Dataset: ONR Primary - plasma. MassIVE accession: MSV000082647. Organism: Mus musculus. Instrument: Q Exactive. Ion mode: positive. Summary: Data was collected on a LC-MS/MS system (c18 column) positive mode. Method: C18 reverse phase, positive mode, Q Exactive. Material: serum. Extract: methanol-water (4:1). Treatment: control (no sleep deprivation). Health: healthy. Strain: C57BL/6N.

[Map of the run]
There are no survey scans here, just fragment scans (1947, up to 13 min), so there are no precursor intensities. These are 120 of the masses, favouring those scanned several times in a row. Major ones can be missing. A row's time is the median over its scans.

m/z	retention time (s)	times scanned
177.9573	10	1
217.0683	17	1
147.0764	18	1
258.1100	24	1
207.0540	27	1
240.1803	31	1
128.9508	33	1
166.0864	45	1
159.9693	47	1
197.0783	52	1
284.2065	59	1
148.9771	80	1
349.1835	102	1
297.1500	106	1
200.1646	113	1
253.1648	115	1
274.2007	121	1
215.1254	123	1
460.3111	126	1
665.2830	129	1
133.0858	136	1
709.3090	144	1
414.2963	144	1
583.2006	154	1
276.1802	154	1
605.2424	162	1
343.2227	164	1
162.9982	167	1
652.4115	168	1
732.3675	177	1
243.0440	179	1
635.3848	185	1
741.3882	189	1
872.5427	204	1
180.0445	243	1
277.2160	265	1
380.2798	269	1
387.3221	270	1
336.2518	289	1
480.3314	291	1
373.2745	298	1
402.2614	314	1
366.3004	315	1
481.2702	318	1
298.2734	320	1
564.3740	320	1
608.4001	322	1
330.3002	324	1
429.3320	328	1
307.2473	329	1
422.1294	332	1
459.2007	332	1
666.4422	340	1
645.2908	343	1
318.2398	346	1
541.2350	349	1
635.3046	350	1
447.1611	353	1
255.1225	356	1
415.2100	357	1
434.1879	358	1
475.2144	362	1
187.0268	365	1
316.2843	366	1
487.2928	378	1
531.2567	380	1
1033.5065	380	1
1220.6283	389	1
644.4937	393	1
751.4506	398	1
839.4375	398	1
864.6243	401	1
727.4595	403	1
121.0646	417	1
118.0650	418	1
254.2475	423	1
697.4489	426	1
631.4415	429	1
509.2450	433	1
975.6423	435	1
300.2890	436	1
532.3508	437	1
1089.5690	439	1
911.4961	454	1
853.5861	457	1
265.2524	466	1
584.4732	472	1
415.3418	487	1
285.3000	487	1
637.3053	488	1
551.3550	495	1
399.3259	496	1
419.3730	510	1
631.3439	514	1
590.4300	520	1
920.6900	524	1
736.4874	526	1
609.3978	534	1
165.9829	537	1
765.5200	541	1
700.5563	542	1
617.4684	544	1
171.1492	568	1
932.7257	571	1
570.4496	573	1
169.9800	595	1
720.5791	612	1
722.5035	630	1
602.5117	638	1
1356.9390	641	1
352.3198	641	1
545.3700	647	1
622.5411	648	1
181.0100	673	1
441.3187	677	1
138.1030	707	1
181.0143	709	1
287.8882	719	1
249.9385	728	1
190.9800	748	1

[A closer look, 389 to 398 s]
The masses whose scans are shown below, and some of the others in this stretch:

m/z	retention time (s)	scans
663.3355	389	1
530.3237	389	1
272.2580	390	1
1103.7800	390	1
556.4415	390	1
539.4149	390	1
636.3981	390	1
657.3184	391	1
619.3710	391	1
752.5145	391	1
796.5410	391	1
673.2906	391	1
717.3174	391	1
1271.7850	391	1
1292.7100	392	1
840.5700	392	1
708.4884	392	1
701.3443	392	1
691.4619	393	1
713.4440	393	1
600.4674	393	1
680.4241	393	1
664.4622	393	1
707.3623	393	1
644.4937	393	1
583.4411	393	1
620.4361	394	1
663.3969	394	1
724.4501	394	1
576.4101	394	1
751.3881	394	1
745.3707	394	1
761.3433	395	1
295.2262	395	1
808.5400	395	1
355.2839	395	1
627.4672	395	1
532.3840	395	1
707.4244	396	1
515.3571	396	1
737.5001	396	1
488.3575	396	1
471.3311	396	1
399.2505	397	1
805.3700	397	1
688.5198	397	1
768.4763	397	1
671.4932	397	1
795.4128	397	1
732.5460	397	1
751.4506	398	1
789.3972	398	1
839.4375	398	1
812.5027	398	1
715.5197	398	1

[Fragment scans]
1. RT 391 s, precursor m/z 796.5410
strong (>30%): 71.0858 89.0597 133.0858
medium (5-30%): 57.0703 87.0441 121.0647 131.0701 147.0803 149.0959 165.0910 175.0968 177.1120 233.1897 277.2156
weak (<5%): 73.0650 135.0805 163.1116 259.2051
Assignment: Ion C40H78NO14+, likely [M+NH4]+ of C40H74O14; structure open. Likely class: Benzene and substituted derivatives.
Possible structures for C40H74O14 [M+NH4]+ (probability):
  Triton X-100.13, CC(C)(C)CC(C)(C)c1ccc(OCCOCCOCCOCCOCCOCCOCCOCCOCCOCCOCCOCCOCCO)cc1, p=0.48
  CCCCCCCCc1ccc(OCCOCCOCCOCCOCCOCCOCCOCCOCCOCCOCCOCCOCCO)cc1, p=0.15
  not listed, p=0.37
Peak assignments:
  m/z 277.2156 C18H29O2+
  m/z 233.1897 C16H25O+
  m/z 177.1120 C8H17O4+
  m/z 175.0968 C8H15O4+
  m/z 165.0910 C10H13O2+
  m/z 149.0959 C10H13O+
  m/z 147.0803 C10H11O+
  m/z 131.0701 C6H11O3+
  m/z 121.0647 C8H9O+
  m/z 89.0597 C4H9O2+
  m/z 87.0441 C4H7O2+
  m/z 71.0858 C5H11+
  m/z 57.0703 C4H9+

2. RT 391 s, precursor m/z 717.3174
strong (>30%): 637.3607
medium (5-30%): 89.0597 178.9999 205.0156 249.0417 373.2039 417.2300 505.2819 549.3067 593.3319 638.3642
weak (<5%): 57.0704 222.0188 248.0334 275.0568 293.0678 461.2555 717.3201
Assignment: Precursor loses SO3 to 637.3607. Small ions: 89.0597 C4H9O2+. Formula: undetermined. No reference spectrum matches.

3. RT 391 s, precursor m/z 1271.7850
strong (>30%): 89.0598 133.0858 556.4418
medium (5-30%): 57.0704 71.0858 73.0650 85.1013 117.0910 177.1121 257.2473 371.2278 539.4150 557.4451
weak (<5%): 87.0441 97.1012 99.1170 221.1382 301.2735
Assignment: Small ions: 117.0910 C6H13O2+, 89.0598 C4H9O2+, 85.1013 C6H13+, 73.0650 C4H9O+, 71.0858 C5H11+, 57.0704 C4H9+. Formula: undetermined. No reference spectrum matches.

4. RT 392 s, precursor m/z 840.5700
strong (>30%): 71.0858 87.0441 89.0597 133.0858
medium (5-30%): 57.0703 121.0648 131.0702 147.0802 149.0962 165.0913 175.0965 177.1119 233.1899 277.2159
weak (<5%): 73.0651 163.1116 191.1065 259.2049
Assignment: Ion C42H82NO15+, likely [M+NH4]+ of C42H78O15; structure open.
Peak assignments:
  m/z 277.2159 C18H29O2+
  m/z 233.1899 C16H25O+
  m/z 177.1119 C8H17O4+
  m/z 175.0965 C8H15O4+
  m/z 165.0913 C10H13O2+
  m/z 149.0962 C10H13O+
  m/z 147.0802 C10H11O+
  m/z 131.0702 C6H11O3+
  m/z 121.0648 C8H9O+
  m/z 89.0597 C4H9O2+
  m/z 87.0441 C4H7O2+
  m/z 73.0651 C4H9O+
  m/z 71.0858 C5H11+
  m/z 57.0703 C4H9+

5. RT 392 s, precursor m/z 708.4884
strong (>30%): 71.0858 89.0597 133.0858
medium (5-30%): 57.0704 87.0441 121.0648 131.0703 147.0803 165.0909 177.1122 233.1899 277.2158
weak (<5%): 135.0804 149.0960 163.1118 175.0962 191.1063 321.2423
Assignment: [M+NH4]+ of C36H66O12, probably Octoxynol-11, CC(C)(C)CC(C)(C)c1ccc(OCCOCCOCCOCCOCCOCCOCCOCCOCCOCCOCCO)cc1. Likely class: Benzene and substituted derivatives.
Possible structures for C36H66O12 [M+NH4]+ (probability):
  Octoxynol-11, CC(C)(C)CC(C)(C)c1ccc(OCCOCCOCCOCCOCCOCCOCCOCCOCCOCCOCCO)cc1, p=0.74
  CCCCCCCCc1ccc(OCCOCCOCCOCCOCCOCCOCCOCCOCCOCCOCCO)cc1, p=0.03
  not listed, p=0.23
Peak assignments:
  m/z 277.2158 C18H29O2+ (*CCOCCOc1ccc(C(C)(C)CC(C)(C)C)cc1)
  m/z 233.1899 C16H25O+ (*CCOc1ccc(C(C)(C)CC(C)(C)C)cc1)
  m/z 177.1122 C8H17O4+ (*CCOCCOCCOCCO)
  m/z 175.0962 C8H15O4+
  m/z 165.0909 C10H13O2+
  m/z 147.0803 C10H11O+
  m/z 131.0703 C6H11O3+
  m/z 121.0648 C8H9O+
  m/z 89.0597 C4H9O2+ (*CCOCCO)
  m/z 87.0441 C4H7O2+
  m/z 71.0858 C5H11+ (*CC(C)(C)C)
  m/z 57.0704 C4H9+ (*C(C)(C)C)

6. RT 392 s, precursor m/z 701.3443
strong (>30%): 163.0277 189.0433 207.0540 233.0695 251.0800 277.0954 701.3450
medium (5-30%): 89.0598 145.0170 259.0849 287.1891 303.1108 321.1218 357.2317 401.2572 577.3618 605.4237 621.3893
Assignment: Precursor loses SO3 to 621.3893. Small ions: 89.0598 C4H9O2+. Formula: undetermined. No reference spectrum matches.

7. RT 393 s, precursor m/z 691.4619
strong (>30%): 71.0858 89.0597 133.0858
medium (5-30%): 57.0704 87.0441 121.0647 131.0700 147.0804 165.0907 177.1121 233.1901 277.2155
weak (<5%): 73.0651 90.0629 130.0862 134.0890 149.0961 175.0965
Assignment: Comes out with scan 5, and the two masses fit one molecule, C36H66O12, as [M+NH4]+ there and [M+H]+ here. Tentatively Octoxynol-11, CC(C)(C)CC(C)(C)c1ccc(OCCOCCOCCOCCOCCOCCOCCOCCOCCOCCOCCO)cc1 (C36H66O12, [M+H]+). Likely class: Benzene and substituted derivatives.
Possible structures for C36H66O12 [M+H]+ (probability):
  Octoxynol-11, CC(C)(C)CC(C)(C)c1ccc(OCCOCCOCCOCCOCCOCCOCCOCCOCCOCCOCCO)cc1, p=0.52
  CCCCCCCCc1ccc(OCCOCCOCCOCCOCCOCCOCCOCCOCCOCCOCCO)cc1, p=0.05
  not listed, p=0.43
Peak assignments:
  m/z 277.2155 C18H29O2+
  m/z 233.1901 C16H25O+
  m/z 177.1121 C8H17O4+
  m/z 165.0907 C10H13O2+
  m/z 149.0961 C10H13O+
  m/z 147.0804 C10H11O+
  m/z 131.0700 C6H11O3+
  m/z 121.0647 C8H9O+
  m/z 89.0597 C4H9O2+
  m/z 87.0441 C4H7O2+
  m/z 73.0651 C4H9O+
  m/z 71.0858 C5H11+
  m/z 57.0704 C4H9+

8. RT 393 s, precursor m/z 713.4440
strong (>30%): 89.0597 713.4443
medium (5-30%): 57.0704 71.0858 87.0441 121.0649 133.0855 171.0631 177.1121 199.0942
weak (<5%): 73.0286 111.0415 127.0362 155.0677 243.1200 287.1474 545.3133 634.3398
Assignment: Comes out with scan 5, and the two masses fit one molecule, C36H66O12, as [M+NH4]+ there and [M+Na]+ here. So this ion is probably C36H66NaO12+.
Possible structures for C36H66O12 [M+Na]+ (probability):
  CCCCCCCCc1ccc(OCCOCCOCCOCCOCCOCCOCCOCCOCCOCCOCCO)cc1, p=0.28
  Octoxynol-11, CC(C)(C)CC(C)(C)c1ccc(OCCOCCOCCOCCOCCOCCOCCOCCOCCOCCOCCO)cc1, p=0.21
  not listed, p=0.51
Peak assignments:
  m/z 713.4443 precursor
  m/z 287.1474 C12H24NaO6+
  m/z 243.1200 C10H20NaO5+
  m/z 199.0942 C8H16NaO4+
  m/z 177.1121 C8H17O4+
  m/z 171.0631 C6H12NaO4+
  m/z 155.0677 C6H12NaO3+
  m/z 127.0362 C4H8NaO3+
  m/z 121.0649 C8H9O+
  m/z 111.0415 C4H8NaO2+
  m/z 89.0597 C4H9O2+
  m/z 87.0441 C4H7O2+
  m/z 73.0286 C3H5O2+
  m/z 71.0858 C5H11+
  m/z 57.0704 C4H9+

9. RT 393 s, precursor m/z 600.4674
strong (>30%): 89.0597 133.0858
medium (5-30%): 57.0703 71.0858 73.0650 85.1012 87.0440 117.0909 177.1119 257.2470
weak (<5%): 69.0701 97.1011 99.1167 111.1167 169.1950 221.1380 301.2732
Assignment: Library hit: Polidocanol; C30H62O10; [M+NH4]+; C(COCCOCCOCCOCCOCCOCCCCCCCCCCCC)OCCOCCOCCO. The spectrum does not place double bonds or branches. Compound class: Organic oxygen compounds > Organooxygen compounds.
Peak assignments:
  m/z 301.2732 C18H37O3+
  m/z 257.2470 C16H33O2+
  m/z 221.1380 C10H21O5+
  m/z 177.1119 C8H17O4+
  m/z 169.1950 C12H25+
  m/z 117.0909 C6H13O2+
  m/z 111.1167 C8H15+
  m/z 99.1167 C7H15+
  m/z 97.1011 C7H13+
  m/z 89.0597 C4H9O2+
  m/z 87.0440 C4H7O2+
  m/z 85.1012 C6H13+
  m/z 73.0650 C4H9O+
  m/z 71.0858 C5H11+
  m/z 69.0701 C5H9+
  m/z 57.0703 C4H9+

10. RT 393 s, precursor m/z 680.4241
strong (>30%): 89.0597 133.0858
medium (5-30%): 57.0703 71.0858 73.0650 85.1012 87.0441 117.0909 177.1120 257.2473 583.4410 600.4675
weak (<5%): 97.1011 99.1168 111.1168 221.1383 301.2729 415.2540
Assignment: Tentatively CCCCCCCCCCCCOCCOCCOCCOCCOCCOCCOCCOCCOCCOS(=O)(=O)O or a related isomer (C30H62O13S, [M+NH4]+). Likely class: Organic sulfuric acids and derivatives.
Peak assignments:
  m/z 583.4410 C30H63O10+ loss of H3NO3S
  m/z 257.2473 C16H33O2+
  m/z 177.1120 C8H17O4+
  m/z 117.0909 C6H13O2+
  m/z 89.0597 C4H9O2+
  m/z 87.0441 C4H7O2+
  m/z 85.1012 C6H13+
  m/z 73.0650 C4H9O+
  m/z 71.0858 C5H11+
  m/z 57.0703 C4H9+

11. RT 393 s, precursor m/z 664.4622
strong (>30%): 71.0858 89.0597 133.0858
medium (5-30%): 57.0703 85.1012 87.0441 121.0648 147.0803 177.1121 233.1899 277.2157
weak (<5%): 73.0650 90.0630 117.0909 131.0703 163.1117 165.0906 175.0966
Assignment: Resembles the [M+NH4]+ spectrum of Nonoxynol-9 (CCCCCCCCCc1ccc(OCCOCCOCCOCCOCCOCCOCCOCCOCCO)cc1, m/z 634.4525); the precursor differs by +CH2O. That gives C34H62O11 ([M+NH4]+). The formula is firmer than the structure.
Peak assignments:
  m/z 277.2157 C18H29O2+
  m/z 177.1121 C8H17O4+
  m/z 175.0966 C8H15O4+
  m/z 165.0906 C10H13O2+
  m/z 163.1117 C11H15O+
  m/z 147.0803 C10H11O+
  m/z 131.0703 C6H11O3+
  m/z 121.0648 C8H9O+
  m/z 89.0597 C4H9O2+
  m/z 87.0441 C4H7O2+
  m/z 85.1012 C6H13+
  m/z 71.0858 C5H11+
  m/z 57.0703 C4H9+

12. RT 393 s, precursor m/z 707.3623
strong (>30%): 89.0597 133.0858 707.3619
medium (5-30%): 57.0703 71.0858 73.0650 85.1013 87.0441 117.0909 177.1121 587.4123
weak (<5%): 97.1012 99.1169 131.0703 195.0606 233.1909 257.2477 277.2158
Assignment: Comes out with scan 10, and together they fit one molecule, C30H62O13S, as [M+NH4]+ there and [M+2Na-H]+ here. Without that clue: Ranked ion formulas (unconfirmed): C37H55O13+, score 0.63. The first would be C37H54O13 as [M+H]+. Assuming C37H55O13+: assigned product ions: 177.1121 C8H17O4+, 117.0909 C6H13O2+, 89.0597 C4H9O2+, 87.0441 C4H7O2+, 85.1013 C6H13+, 73.0650 C4H9O+, 71.0858 C5H11+, 57.0703 C4H9+. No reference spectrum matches.

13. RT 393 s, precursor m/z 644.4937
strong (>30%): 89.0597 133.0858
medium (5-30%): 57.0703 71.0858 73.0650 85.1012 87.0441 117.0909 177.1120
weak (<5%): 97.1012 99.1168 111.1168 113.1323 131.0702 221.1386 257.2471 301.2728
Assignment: Tentatively CCCCCCCCCCCCOCCOCCOCCOCCOCCOCCOCCOCCOCCOCCO or a related isomer (C32H66O11, [M+NH4]+). Likely class: Organooxygen compounds.
Peak assignments:
  m/z 257.2471 C16H33O2+
  m/z 177.1120 C8H17O4+
  m/z 117.0909 C6H13O2+
  m/z 89.0597 C4H9O2+
  m/z 87.0441 C4H7O2+
  m/z 85.1012 C6H13+
  m/z 73.0650 C4H9O+
  m/z 71.0858 C5H11+
  m/z 57.0703 C4H9+

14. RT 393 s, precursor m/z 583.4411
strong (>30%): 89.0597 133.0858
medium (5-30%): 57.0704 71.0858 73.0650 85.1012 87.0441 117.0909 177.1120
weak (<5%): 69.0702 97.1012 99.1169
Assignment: Comes out with scan 9, and together they fit one molecule, C30H62O10, as [M+NH4]+ there and [M+H]+ here. Polidocanol, CCCCCCCCCCCCOCCOCCOCCOCCOCCOCCOCCOCCOCCO or a close isomer (C30H62O10, [M+H]+). Likely class: Organooxygen compounds.
Possible structures for C30H62O10 [M+H]+ (probability):
  Polidocanol, CCCCCCCCCCCCOCCOCCOCCOCCOCCOCCOCCOCCOCCO, p=0.43
  not listed, p=0.57
Peak assignments:
  m/z 177.1120 C8H17O4+
  m/z 117.0909 C6H13O2+
  m/z 89.0597 C4H9O2+
  m/z 87.0441 C4H7O2+
  m/z 85.1012 C6H13+
  m/z 73.0650 C4H9O+
  m/z 71.0858 C5H11+
  m/z 57.0704 C4H9+

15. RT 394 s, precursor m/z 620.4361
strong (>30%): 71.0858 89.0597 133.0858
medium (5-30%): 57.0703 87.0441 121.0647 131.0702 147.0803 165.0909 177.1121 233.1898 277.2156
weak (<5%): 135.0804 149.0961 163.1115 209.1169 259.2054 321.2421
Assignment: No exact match. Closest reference: Nonoxynol-9, CCCCCCCCCc1ccc(OCCOCCOCCOCCOCCOCCOCCOCCOCCO)cc1 ([M+NH4]+ 634.4525), shifted by -14.0157 (-CH2). Ion C32H62NO10+, neutral C32H58O10. Probably one CH2 fewer (demethylated form or lower homolog); the site is not known.
Peak assignments:
  m/z 321.2421 C20H33O3+
  m/z 277.2156 C18H29O2+
  m/z 259.2054 C18H27O+
  m/z 233.1898 C16H25O+
  m/z 209.1169 C12H17O3+
  m/z 177.1121 C8H17O4+
  m/z 165.0909 C10H13O2+
  m/z 163.1115 C11H15O+
  m/z 149.0961 C10H13O+
  m/z 147.0803 C10H11O+
  m/z 135.0804 C9H11O+
  m/z 131.0702 C6H11O3+
  m/z 121.0647 C8H9O+
  m/z 89.0597 C4H9O2+
  m/z 87.0441 C4H7O2+
  m/z 71.0858 C5H11+
  m/z 57.0703 C4H9+

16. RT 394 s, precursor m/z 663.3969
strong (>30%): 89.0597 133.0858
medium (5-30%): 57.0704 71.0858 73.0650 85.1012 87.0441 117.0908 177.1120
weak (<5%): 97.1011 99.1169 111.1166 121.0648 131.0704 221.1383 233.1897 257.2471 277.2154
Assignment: Elutes with scan 10, and together they fit one molecule, C30H62O13S, as [M+NH4]+ there and [M+H]+ here. The ion is then C30H63O13S+.
Peak assignments:
  m/z 177.1120 C8H17O4+
  m/z 117.0908 C6H13O2+
  m/z 89.0597 C4H9O2+
  m/z 87.0441 C4H7O2+
  m/z 85.1012 C6H13+
  m/z 73.0650 C4H9O+
  m/z 71.0858 C5H11+
  m/z 57.0704 C4H9+

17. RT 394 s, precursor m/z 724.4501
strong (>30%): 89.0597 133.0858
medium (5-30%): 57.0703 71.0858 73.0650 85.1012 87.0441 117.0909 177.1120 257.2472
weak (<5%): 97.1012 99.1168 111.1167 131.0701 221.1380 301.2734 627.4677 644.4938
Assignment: Tentatively CCCCCCCCCCCCOCCOCCOCCOCCOCCOCCOCCOCCOCCOCCOS(=O)(=O)O or a related isomer (C32H66O14S, [M+NH4]+). Likely class: Organic sulfuric acids and derivatives.
Peak assignments:
  m/z 627.4677 C32H67O11+ loss of H3NO3S
  m/z 301.2734 C18H37O3+
  m/z 257.2472 C16H33O2+
  m/z 177.1120 C8H17O4+
  m/z 117.0909 C6H13O2+
  m/z 89.0597 C4H9O2+
  m/z 87.0441 C4H7O2+
  m/z 85.1012 C6H13+
  m/z 73.0650 C4H9O+
  m/z 71.0858 C5H11+
  m/z 57.0703 C4H9+

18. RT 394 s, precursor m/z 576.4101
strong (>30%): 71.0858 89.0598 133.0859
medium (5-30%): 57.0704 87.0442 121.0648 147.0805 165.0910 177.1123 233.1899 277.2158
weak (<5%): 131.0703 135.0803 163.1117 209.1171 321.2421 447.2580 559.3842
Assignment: Tentatively Anapoe-X-114, CC(C)(C)CC(C)(C)c1ccc(OCCOCCOCCOCCOCCOCCOCCOCCO)cc1 (C30H54O9, [M+NH4]+).
Possible structures for C30H54O9 [M+NH4]+ (probability):
  Anapoe-X-114, CC(C)(C)CC(C)(C)c1ccc(OCCOCCOCCOCCOCCOCCOCCOCCO)cc1, p=0.53
  CCCCCCCCc1ccc(OCCOCCOCCOCCOCCOCCOCCOCCO)cc1, p=0.11
  not listed, p=0.36
Peak assignments:
  m/z 559.3842 C30H55O9+ loss of NH3
  m/z 447.2580 C22H39O9+
  m/z 277.2158 C18H29O2+
  m/z 233.1899 C16H25O+
  m/z 209.1171 C12H17O3+
  m/z 177.1123 C8H17O4+
  m/z 165.0910 C10H13O2+
  m/z 163.1117 C11H15O+
  m/z 147.0805 C10H11O+
  m/z 135.0803 C9H11O+
  m/z 131.0703 C6H11O3+
  m/z 121.0648 C8H9O+
  m/z 89.0598 C4H9O2+
  m/z 87.0442 C4H7O2+
  m/z 71.0858 C5H11+
  m/z 57.0704 C4H9+

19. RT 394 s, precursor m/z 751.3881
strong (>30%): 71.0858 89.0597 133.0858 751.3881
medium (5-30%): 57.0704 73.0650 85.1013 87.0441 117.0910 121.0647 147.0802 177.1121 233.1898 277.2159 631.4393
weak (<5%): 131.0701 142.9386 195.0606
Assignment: Appears at about the same time as scan 17, and together they fit one molecule, C32H66O14S, as [M+NH4]+ there and [M+2Na-H]+ here. From this scan alone: Ranked ion formulas (unconfirmed): C39H59O14+, score 0.60. The first would be C39H58O14 as [M+H]+. Assuming C39H59O14+: peaks explained: 277.2159 C18H29O2+, 233.1898 C16H25O+, 177.1121 C8H17O4+, 147.0802 C10H11O+, 131.0701 C6H11O3+, 121.0647 C8H9O+, 117.0910 C6H13O2+, 89.0597 C4H9O2+, 87.0441 C4H7O2+, 85.1013 C6H13+, 73.0650 C4H9O+, 71.0858 C5H11+, 57.0704 C4H9+. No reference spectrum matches.

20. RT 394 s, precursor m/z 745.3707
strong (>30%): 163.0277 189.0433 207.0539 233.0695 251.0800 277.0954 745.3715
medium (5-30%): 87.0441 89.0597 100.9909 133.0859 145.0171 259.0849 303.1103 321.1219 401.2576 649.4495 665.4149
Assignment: Precursor loses SO3 to 665.4149. Small ions: 89.0597 C4H9O2+, 87.0441 C4H7O2+. Formula: undetermined. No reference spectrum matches.

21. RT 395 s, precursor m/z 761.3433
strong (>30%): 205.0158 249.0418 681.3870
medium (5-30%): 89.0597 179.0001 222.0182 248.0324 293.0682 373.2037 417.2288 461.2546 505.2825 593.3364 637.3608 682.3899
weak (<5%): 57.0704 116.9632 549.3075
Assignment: Precursor loses SO3 to 681.3870. Small ions: 89.0597 C4H9O2+. Formula: undetermined. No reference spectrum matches.

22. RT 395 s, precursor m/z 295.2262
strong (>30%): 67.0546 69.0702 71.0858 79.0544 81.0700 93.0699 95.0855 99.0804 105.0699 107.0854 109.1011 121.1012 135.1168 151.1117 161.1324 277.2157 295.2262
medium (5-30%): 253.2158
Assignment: Ion C18H31O3+, likely [M+H]+ of C18H30O3; structure open. Likely class: Fatty Acyls.
Peak assignments:
  m/z 295.2262 precursor
  m/z 277.2157 C18H29O2+ loss of H2O
  m/z 253.2158 C16H29O2+ loss of C2H2O
  m/z 161.1324 C12H17+
  m/z 151.1117 C10H15O+
  m/z 135.1168 C10H15+
  m/z 121.1012 C9H13+
  m/z 109.1011 C8H13+
  m/z 107.0854 C8H11+
  m/z 105.0699 C8H9+
  m/z 99.0804 C6H11O+
  m/z 95.0855 C7H11+
  m/z 93.0699 C7H9+
  m/z 81.0700 C6H9+
  m/z 79.0544 C6H7+
  m/z 71.0858 C5H11+
  m/z 69.0702 C5H9+
  m/z 67.0546 C5H7+

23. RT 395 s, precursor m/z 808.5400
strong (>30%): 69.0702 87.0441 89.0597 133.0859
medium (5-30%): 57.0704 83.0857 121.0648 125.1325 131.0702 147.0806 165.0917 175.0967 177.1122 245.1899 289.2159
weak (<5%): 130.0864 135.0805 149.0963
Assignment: Small ions: 165.0917 C10H13O2+, 131.0702 C6H11O3+, 125.1325 C9H17+, 121.0648 C8H9O+, 89.0597 C4H9O2+, 87.0441 C4H7O2+, 83.0857 C6H11+, 69.0702 C5H9+, 57.0704 C4H9+. Formula: undetermined. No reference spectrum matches.

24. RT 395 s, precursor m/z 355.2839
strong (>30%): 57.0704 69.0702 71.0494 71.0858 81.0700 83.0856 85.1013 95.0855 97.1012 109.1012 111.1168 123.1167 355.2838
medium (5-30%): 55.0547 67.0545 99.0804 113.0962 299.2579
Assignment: Ion formula C21H39O4+; adduct and structure open.
Peak assignments:
  m/z 355.2838 precursor
  m/z 299.2579 C18H35O3+ loss of C3H4O
  m/z 123.1167 C9H15+
  m/z 113.0962 C7H13O+
  m/z 111.1168 C8H15+
  m/z 109.1012 C8H13+
  m/z 99.0804 C6H11O+
  m/z 97.1012 C7H13+
  m/z 95.0855 C7H11+
  m/z 85.1013 C6H13+
  m/z 83.0856 C6H11+
  m/z 81.0700 C6H9+
  m/z 71.0858 C5H11+
  m/z 71.0494 C4H7O+
  m/z 69.0702 C5H9+
  m/z 67.0545 C5H7+
  m/z 57.0704 C4H9+
  m/z 55.0547 C4H7+

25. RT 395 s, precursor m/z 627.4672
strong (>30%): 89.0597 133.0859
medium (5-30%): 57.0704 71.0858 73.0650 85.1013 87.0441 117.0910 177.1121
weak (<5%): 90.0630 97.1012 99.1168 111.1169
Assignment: Comes out with scan 13, and together they fit one molecule, C32H66O11, as [M+NH4]+ there and [M+H]+ here. Tentatively CCCCCCCCCCCCOCCOCCOCCOCCOCCOCCOCCOCCOCCOCCO or a related isomer (C32H66O11, [M+H]+). Likely class: Organooxygen compounds.
Peak assignments:
  m/z 177.1121 C8H17O4+
  m/z 117.0910 C6H13O2+
  m/z 89.0597 C4H9O2+
  m/z 87.0441 C4H7O2+
  m/z 85.1013 C6H13+
  m/z 73.0650 C4H9O+
  m/z 71.0858 C5H11+
  m/z 57.0704 C4H9+

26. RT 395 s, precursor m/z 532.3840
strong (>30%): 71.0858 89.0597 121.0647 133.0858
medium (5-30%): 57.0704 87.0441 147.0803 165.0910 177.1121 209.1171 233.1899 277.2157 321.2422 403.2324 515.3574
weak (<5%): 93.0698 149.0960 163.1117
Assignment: [M+NH4]+ of C28H50O8, probably CC(C)(C)CC(C)(C)c1ccc(OCCOCCOCCOCCOCCOCCOCCO)cc1. Likely class: Benzene and substituted derivatives.
Possible structures for C28H50O8 [M+NH4]+ (probability):
  CC(C)(C)CC(C)(C)c1ccc(OCCOCCOCCOCCOCCOCCOCCO)cc1, p=0.76
  not listed, p=0.24
Peak assignments:
  m/z 515.3574 C28H51O8+ loss of NH3
  m/z 403.2324 C20H35O8+ (*c1ccc(OCCOCCOCCOCCOCCOCCOCCO)cc1)
  m/z 277.2157 C18H29O2+ (*CCOCCOc1ccc(C(C)(C)CC(C)(C)C)cc1)
  m/z 233.1899 C16H25O+ (*CCOc1ccc(C(C)(C)CC(C)(C)C)cc1)
  m/z 209.1171 C12H17O3+
  m/z 165.0910 C10H13O2+
  m/z 147.0803 C10H11O+
  m/z 121.0647 C8H9O+
  m/z 87.0441 C4H7O2+
  m/z 71.0858 C5H11+ (*CC(C)(C)C)
  m/z 57.0704 C4H9+ (*C(C)(C)C)

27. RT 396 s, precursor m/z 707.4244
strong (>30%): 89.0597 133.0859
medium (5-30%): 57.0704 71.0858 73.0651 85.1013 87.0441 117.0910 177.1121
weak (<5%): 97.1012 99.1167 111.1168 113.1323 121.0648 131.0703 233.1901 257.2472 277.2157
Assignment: Comes out with scan 17, and the two masses fit one molecule, C32H66O14S, as [M+NH4]+ there and [M+H]+ here. Tentatively CCCCCCCCCCCCOCCOCCOCCOCCOCCOCCOCCOCCOCCOCCOS(=O)(=O)O or a related isomer (C32H66O14S, [M+H]+).
Peak assignments:
  m/z 177.1121 C8H17O4+
  m/z 117.0910 C6H13O2+
  m/z 89.0597 C4H9O2+
  m/z 87.0441 C4H7O2+
  m/z 85.1013 C6H13+
  m/z 73.0651 C4H9O+
  m/z 71.0858 C5H11+
  m/z 57.0704 C4H9+

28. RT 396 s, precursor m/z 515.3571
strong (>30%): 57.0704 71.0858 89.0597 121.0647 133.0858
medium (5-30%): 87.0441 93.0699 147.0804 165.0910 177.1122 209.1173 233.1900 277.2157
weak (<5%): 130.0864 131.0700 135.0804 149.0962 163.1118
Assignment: Appears at about the same time as scan 26, and the two masses fit one molecule, C28H50O8, as [M+NH4]+ there and [M+H]+ here. [M+H]+ of C28H50O8, probably CC(C)(C)CC(C)(C)c1ccc(OCCOCCOCCOCCOCCOCCOCCO)cc1. Likely class: Benzene and substituted derivatives.
Possible structures for C28H50O8 [M+H]+ (probability):
  CC(C)(C)CC(C)(C)c1ccc(OCCOCCOCCOCCOCCOCCOCCO)cc1, p=0.71
  not listed, p=0.29
Peak assignments:
  m/z 277.2157 C18H29O2+ (*CCOCCOc1ccc(C(C)(C)CC(C)(C)C)cc1)
  m/z 233.1900 C16H25O+ (*CCOc1ccc(C(C)(C)CC(C)(C)C)cc1)
  m/z 209.1173 C12H17O3+
  m/z 165.0910 C10H13O2+
  m/z 163.1118 C11H15O+
  m/z 147.0804 C10H11O+
  m/z 121.0647 C8H9O+
  m/z 93.0699 C7H9+
  m/z 87.0441 C4H7O2+
  m/z 71.0858 C5H11+ (*CC(C)(C)C)
  m/z 57.0704 C4H9+ (*C(C)(C)C)

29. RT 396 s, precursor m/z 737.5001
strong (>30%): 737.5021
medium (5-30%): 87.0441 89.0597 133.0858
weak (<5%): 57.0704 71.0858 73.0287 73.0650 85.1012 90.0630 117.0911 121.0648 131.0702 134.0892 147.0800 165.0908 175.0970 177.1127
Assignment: Ion C36H74NaO13+, likely [M+Na]+ of C36H74O13; structure open. Likely class: Organooxygen compounds. Another ion of the same compound would help confirm this.
Peak assignments:
  m/z 737.5021 precursor
  m/z 177.1127 C8H17O4+
  m/z 175.0970 C8H15O4+
  m/z 165.0908 C10H13O2+
  m/z 147.0800 C10H11O+
  m/z 131.0702 C6H11O3+
  m/z 121.0648 C8H9O+
  m/z 117.0911 C6H13O2+
  m/z 89.0597 C4H9O2+
  m/z 87.0441 C4H7O2+
  m/z 85.1012 C6H13+
  m/z 73.0650 C4H9O+
  m/z 73.0287 C3H5O2+
  m/z 71.0858 C5H11+
  m/z 57.0704 C4H9+

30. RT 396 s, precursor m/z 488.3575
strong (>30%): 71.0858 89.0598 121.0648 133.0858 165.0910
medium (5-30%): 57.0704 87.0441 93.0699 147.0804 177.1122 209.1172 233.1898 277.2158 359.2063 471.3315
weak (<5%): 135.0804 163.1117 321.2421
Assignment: Ion formula C26H50NO7+; adduct and structure open. Likely class: Benzene and substituted derivatives.
Peak assignments:
  m/z 471.3315 C26H47O7+ loss of NH3
  m/z 359.2063 C18H31O7+
  m/z 233.1898 C16H25O+
  m/z 209.1172 C12H17O3+
  m/z 165.0910 C10H13O2+
  m/z 147.0804 C10H11O+
  m/z 121.0648 C8H9O+
  m/z 93.0699 C7H9+
  m/z 87.0441 C4H7O2+
  m/z 71.0858 C5H11+
  m/z 57.0704 C4H9+

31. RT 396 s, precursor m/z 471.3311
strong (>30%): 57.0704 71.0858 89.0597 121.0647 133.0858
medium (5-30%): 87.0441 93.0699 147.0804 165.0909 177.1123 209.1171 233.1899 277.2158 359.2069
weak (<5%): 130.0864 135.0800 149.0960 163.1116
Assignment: [M+H]+ of C26H46O7, probably CC(C)(C)CC(C)(C)c1ccc(OCCOCCOCCOCCOCCOCCO)cc1. Likely class: Benzene and substituted derivatives.
Possible structures for C26H46O7 [M+H]+ (probability):
  CC(C)(C)CC(C)(C)c1ccc(OCCOCCOCCOCCOCCOCCO)cc1, p=0.76
  not listed, p=0.24
Peak assignments:
  m/z 359.2069 C18H31O7+ (*c1ccc(OCCOCCOCCOCCOCCOCCO)cc1)
  m/z 277.2158 C18H29O2+ (*CCOCCOc1ccc(C(C)(C)CC(C)(C)C)cc1)
  m/z 233.1899 C16H25O+ (*CCOc1ccc(C(C)(C)CC(C)(C)C)cc1)
  m/z 209.1171 C12H17O3+
  m/z 165.0909 C10H13O2+
  m/z 163.1116 C11H15O+
  m/z 147.0804 C10H11O+
  m/z 121.0647 C8H9O+
  m/z 93.0699 C7H9+
  m/z 87.0441 C4H7O2+
  m/z 71.0858 C5H11+ (*CC(C)(C)C)
  m/z 57.0704 C4H9+ (*C(C)(C)C)

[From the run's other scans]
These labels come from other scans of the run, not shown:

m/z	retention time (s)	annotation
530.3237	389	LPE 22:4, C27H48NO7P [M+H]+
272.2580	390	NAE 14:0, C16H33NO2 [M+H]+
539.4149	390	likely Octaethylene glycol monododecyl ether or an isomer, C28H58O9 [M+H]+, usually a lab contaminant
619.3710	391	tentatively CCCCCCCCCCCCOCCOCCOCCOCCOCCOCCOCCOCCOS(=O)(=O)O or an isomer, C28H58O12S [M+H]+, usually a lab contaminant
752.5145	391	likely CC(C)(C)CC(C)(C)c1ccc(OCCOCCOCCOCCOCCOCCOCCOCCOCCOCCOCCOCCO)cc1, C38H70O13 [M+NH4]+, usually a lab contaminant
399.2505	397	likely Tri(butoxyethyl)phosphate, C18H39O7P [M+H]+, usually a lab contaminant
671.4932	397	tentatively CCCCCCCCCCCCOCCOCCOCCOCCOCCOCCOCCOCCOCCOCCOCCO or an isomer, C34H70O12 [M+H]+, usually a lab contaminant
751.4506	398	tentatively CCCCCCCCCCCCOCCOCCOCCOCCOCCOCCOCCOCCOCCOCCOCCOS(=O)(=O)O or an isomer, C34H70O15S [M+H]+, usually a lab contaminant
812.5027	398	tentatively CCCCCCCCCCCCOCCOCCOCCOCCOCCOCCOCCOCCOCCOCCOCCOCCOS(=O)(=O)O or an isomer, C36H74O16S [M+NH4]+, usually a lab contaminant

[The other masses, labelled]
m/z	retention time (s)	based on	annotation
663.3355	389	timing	probably [M+2Na-H]+ of the molecule that gives 619.3710 (C28H58O12S), usually a lab contaminant
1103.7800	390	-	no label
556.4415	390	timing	probably [M+NH4]+ of the molecule that gives 539.4149 (likely Octaethylene glycol monododecyl ether or an isomer), usually a lab contaminant
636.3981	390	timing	probably [M+NH4]+ of the molecule that gives 619.3710 (C28H58O12S), usually a lab contaminant
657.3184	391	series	likely a PEG-type polymer or detergent, one of a series with steps of C2H4O
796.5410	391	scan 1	probably C40H74O14 [M+NH4]+, in a PEG-type series, so probably a contaminant
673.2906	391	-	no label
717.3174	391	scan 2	no label
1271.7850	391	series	likely a PEG-type polymer or detergent, one of a series with steps of C2H4O
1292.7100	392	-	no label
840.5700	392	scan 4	probably C42H78O15 [M+NH4]+, in a PEG-type series, so probably a contaminant
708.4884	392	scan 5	likely Octoxynol-11, C36H66O12 [M+NH4]+, usually a lab contaminant
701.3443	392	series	likely a PEG-type polymer or detergent, one of a series with steps of C2H4O
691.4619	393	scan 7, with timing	probably [M+H]+ of the molecule that gives 708.4884 (likely Octoxynol-11), usually a lab contaminant
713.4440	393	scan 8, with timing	probably [M+Na]+ of the molecule that gives 708.4884 (likely Octoxynol-11), usually a lab contaminant
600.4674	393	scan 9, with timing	probably [M+NH4]+ of the molecule that gives 583.4411 (Polidocanol or an isomer), usually a lab contaminant
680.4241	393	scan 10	tentatively CCCCCCCCCCCCOCCOCCOCCOCCOCCOCCOCCOCCOCCOS(=O)(=O)O or an isomer, C30H62O13S [M+NH4]+, usually a lab contaminant
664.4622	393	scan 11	probably C34H62O11 [M+NH4]+
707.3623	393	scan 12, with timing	probably [M+2Na-H]+ of the molecule that gives 680.4241 (C30H62O13S), usually a lab contaminant
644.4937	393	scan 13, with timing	probably [M+NH4]+ of the molecule that gives 627.4672 (tentatively CCCCCCCCCCCCOCCOCCOCCOCCOCCOCCOCCOCCOCCOCCO or an isomer), usually a lab contaminant
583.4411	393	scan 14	Polidocanol or an isomer, C30H62O10 [M+H]+, usually a lab contaminant
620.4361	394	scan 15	probably C32H58O10 [M+NH4]+
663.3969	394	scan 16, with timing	probably [M+H]+ of the molecule that gives 680.4241 (C30H62O13S), usually a lab contaminant
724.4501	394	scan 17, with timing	probably [M+NH4]+ of the molecule that gives 707.4244 (C32H66O14S), usually a lab contaminant
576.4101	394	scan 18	tentatively Anapoe-X-114, C30H54O9 [M+NH4]+, usually a lab contaminant
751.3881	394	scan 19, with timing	probably [M+2Na-H]+ of the molecule that gives 707.4244 (C32H66O14S), usually a lab contaminant
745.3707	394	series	likely a PEG-type polymer or detergent, one of a series with steps of C2H4O
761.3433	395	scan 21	no label
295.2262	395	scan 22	probably C18H30O3 [M+H]+
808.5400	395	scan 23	no label
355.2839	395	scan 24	C21H39O4+
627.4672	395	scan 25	tentatively CCCCCCCCCCCCOCCOCCOCCOCCOCCOCCOCCOCCOCCOCCO or an isomer, C32H66O11 [M+H]+, usually a lab contaminant
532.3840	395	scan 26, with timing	probably [M+NH4]+ of the molecule that gives 515.3571 (C28H50O8), usually a lab contaminant
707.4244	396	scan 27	tentatively CCCCCCCCCCCCOCCOCCOCCOCCOCCOCCOCCOCCOCCOCCOS(=O)(=O)O or an isomer, C32H66O14S [M+H]+, usually a lab contaminant
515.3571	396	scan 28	likely CC(C)(C)CC(C)(C)c1ccc(OCCOCCOCCOCCOCCOCCOCCO)cc1, C28H50O8 [M+H]+, usually a lab contaminant
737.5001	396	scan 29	probably C36H74O13 [M+Na]+
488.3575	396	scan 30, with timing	probably [M+NH4]+ of the molecule that gives 471.3311 (C26H46O7), usually a lab contaminant
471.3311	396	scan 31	likely CC(C)(C)CC(C)(C)c1ccc(OCCOCCOCCOCCOCCOCCO)cc1, C26H46O7 [M+H]+, usually a lab contaminant
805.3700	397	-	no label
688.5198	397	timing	probably [M+NH4]+ of the molecule that gives 671.4932 (C34H70O12), usually a lab contaminant
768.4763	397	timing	probably [M+NH4]+ of the molecule that gives 751.4506 (C34H70O15S), usually a lab contaminant
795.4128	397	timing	probably [M+2Na-H]+ of the molecule that gives 751.4506 (C34H70O15S), usually a lab contaminant
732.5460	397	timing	probably [M+NH4]+ of the molecule that gives 737.5001 (C36H74O13)
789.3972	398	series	likely a PEG-type polymer or detergent, one of a series with steps of C2H4O
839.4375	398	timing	probably [M+2Na-H]+ of the molecule that gives 812.5027 (C36H74O16S), usually a lab contaminant
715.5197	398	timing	probably [M+H]+ of the molecule that gives 737.5001 (C36H74O13)

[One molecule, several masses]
- At 390 s, 2 masses probably come from one molecule, likely Octaethylene glycol monododecyl ether or an isomer (C28H58O9), usually a lab contaminant: 539.4149 [M+H]+ and 556.4415 [M+NH4]+.
- At 391 s, 3 masses probably come from one molecule, tentatively CCCCCCCCCCCCOCCOCCOCCOCCOCCOCCOCCOCCOS(=O)(=O)O or an isomer (C28H58O12S), usually a lab contaminant: 619.3710 [M+H]+, 636.3981 [M+NH4]+ and 663.3355 [M+2Na-H]+.
- At 392 s, 3 masses probably come from one molecule, likely Octoxynol-11 (C36H66O12), usually a lab contaminant: 708.4884 [M+NH4]+, 691.4619 [M+H]+ and 713.4440 [M+Na]+.
- At 393 s, 3 masses probably come from one molecule, tentatively CCCCCCCCCCCCOCCOCCOCCOCCOCCOCCOCCOCCOCCOS(=O)(=O)O or an isomer (C30H62O13S), usually a lab contaminant: 680.4241 [M+NH4]+, 663.3969 [M+H]+ and 707.3623 [M+2Na-H]+.
- At 393 s, 2 masses probably come from one molecule, Polidocanol or an isomer (C30H62O10), usually a lab contaminant: 583.4411 [M+H]+ and 600.4674 [M+NH4]+.
- At 395 s, 2 masses probably come from one molecule, tentatively CCCCCCCCCCCCOCCOCCOCCOCCOCCOCCOCCOCCOCCOCCO or an isomer (C32H66O11), usually a lab contaminant: 627.4672 [M+H]+ and 644.4937 [M+NH4]+.
- At 396 s, 3 masses probably come from one molecule, tentatively CCCCCCCCCCCCOCCOCCOCCOCCOCCOCCOCCOCCOCCOCCOS(=O)(=O)O or an isomer (C32H66O14S), usually a lab contaminant: 707.4244 [M+H]+, 724.4501 [M+NH4]+ and 751.3881 [M+2Na-H]+.
- At 396 s, 2 masses probably come from one molecule, likely CC(C)(C)CC(C)(C)c1ccc(OCCOCCOCCOCCOCCOCCOCCO)cc1 (C28H50O8), usually a lab contaminant: 515.3571 [M+H]+ and 532.3840 [M+NH4]+.
- At 396 s, 3 masses probably come from one molecule, C36H74O13: 737.5001 [M+Na]+, 715.5197 [M+H]+ and 732.5460 [M+NH4]+.
- At 396 s, 2 masses probably come from one molecule, likely CC(C)(C)CC(C)(C)c1ccc(OCCOCCOCCOCCOCCOCCO)cc1 (C26H46O7), usually a lab contaminant: 471.3311 [M+H]+ and 488.3575 [M+NH4]+.
- At 397 s, 2 masses probably come from one molecule, tentatively CCCCCCCCCCCCOCCOCCOCCOCCOCCOCCOCCOCCOCCOCCOCCO or an isomer (C34H70O12), usually a lab contaminant: 671.4932 [M+H]+ and 688.5198 [M+NH4]+.
- At 398 s, 3 masses probably come from one molecule, tentatively CCCCCCCCCCCCOCCOCCOCCOCCOCCOCCOCCOCCOCCOCCOCCOS(=O)(=O)O or an isomer (C34H70O15S), usually a lab contaminant: 751.4506 [M+H]+, 768.4763 [M+NH4]+ and 795.4128 [M+2Na-H]+.
- At 398 s, 2 masses probably come from one molecule, tentatively CCCCCCCCCCCCOCCOCCOCCOCCOCCOCCOCCOCCOCCOCCOCCOCCOS(=O)(=O)O or an isomer (C36H74O16S), usually a lab contaminant: 812.5027 [M+NH4]+ and 839.4375 [M+2Na-H]+.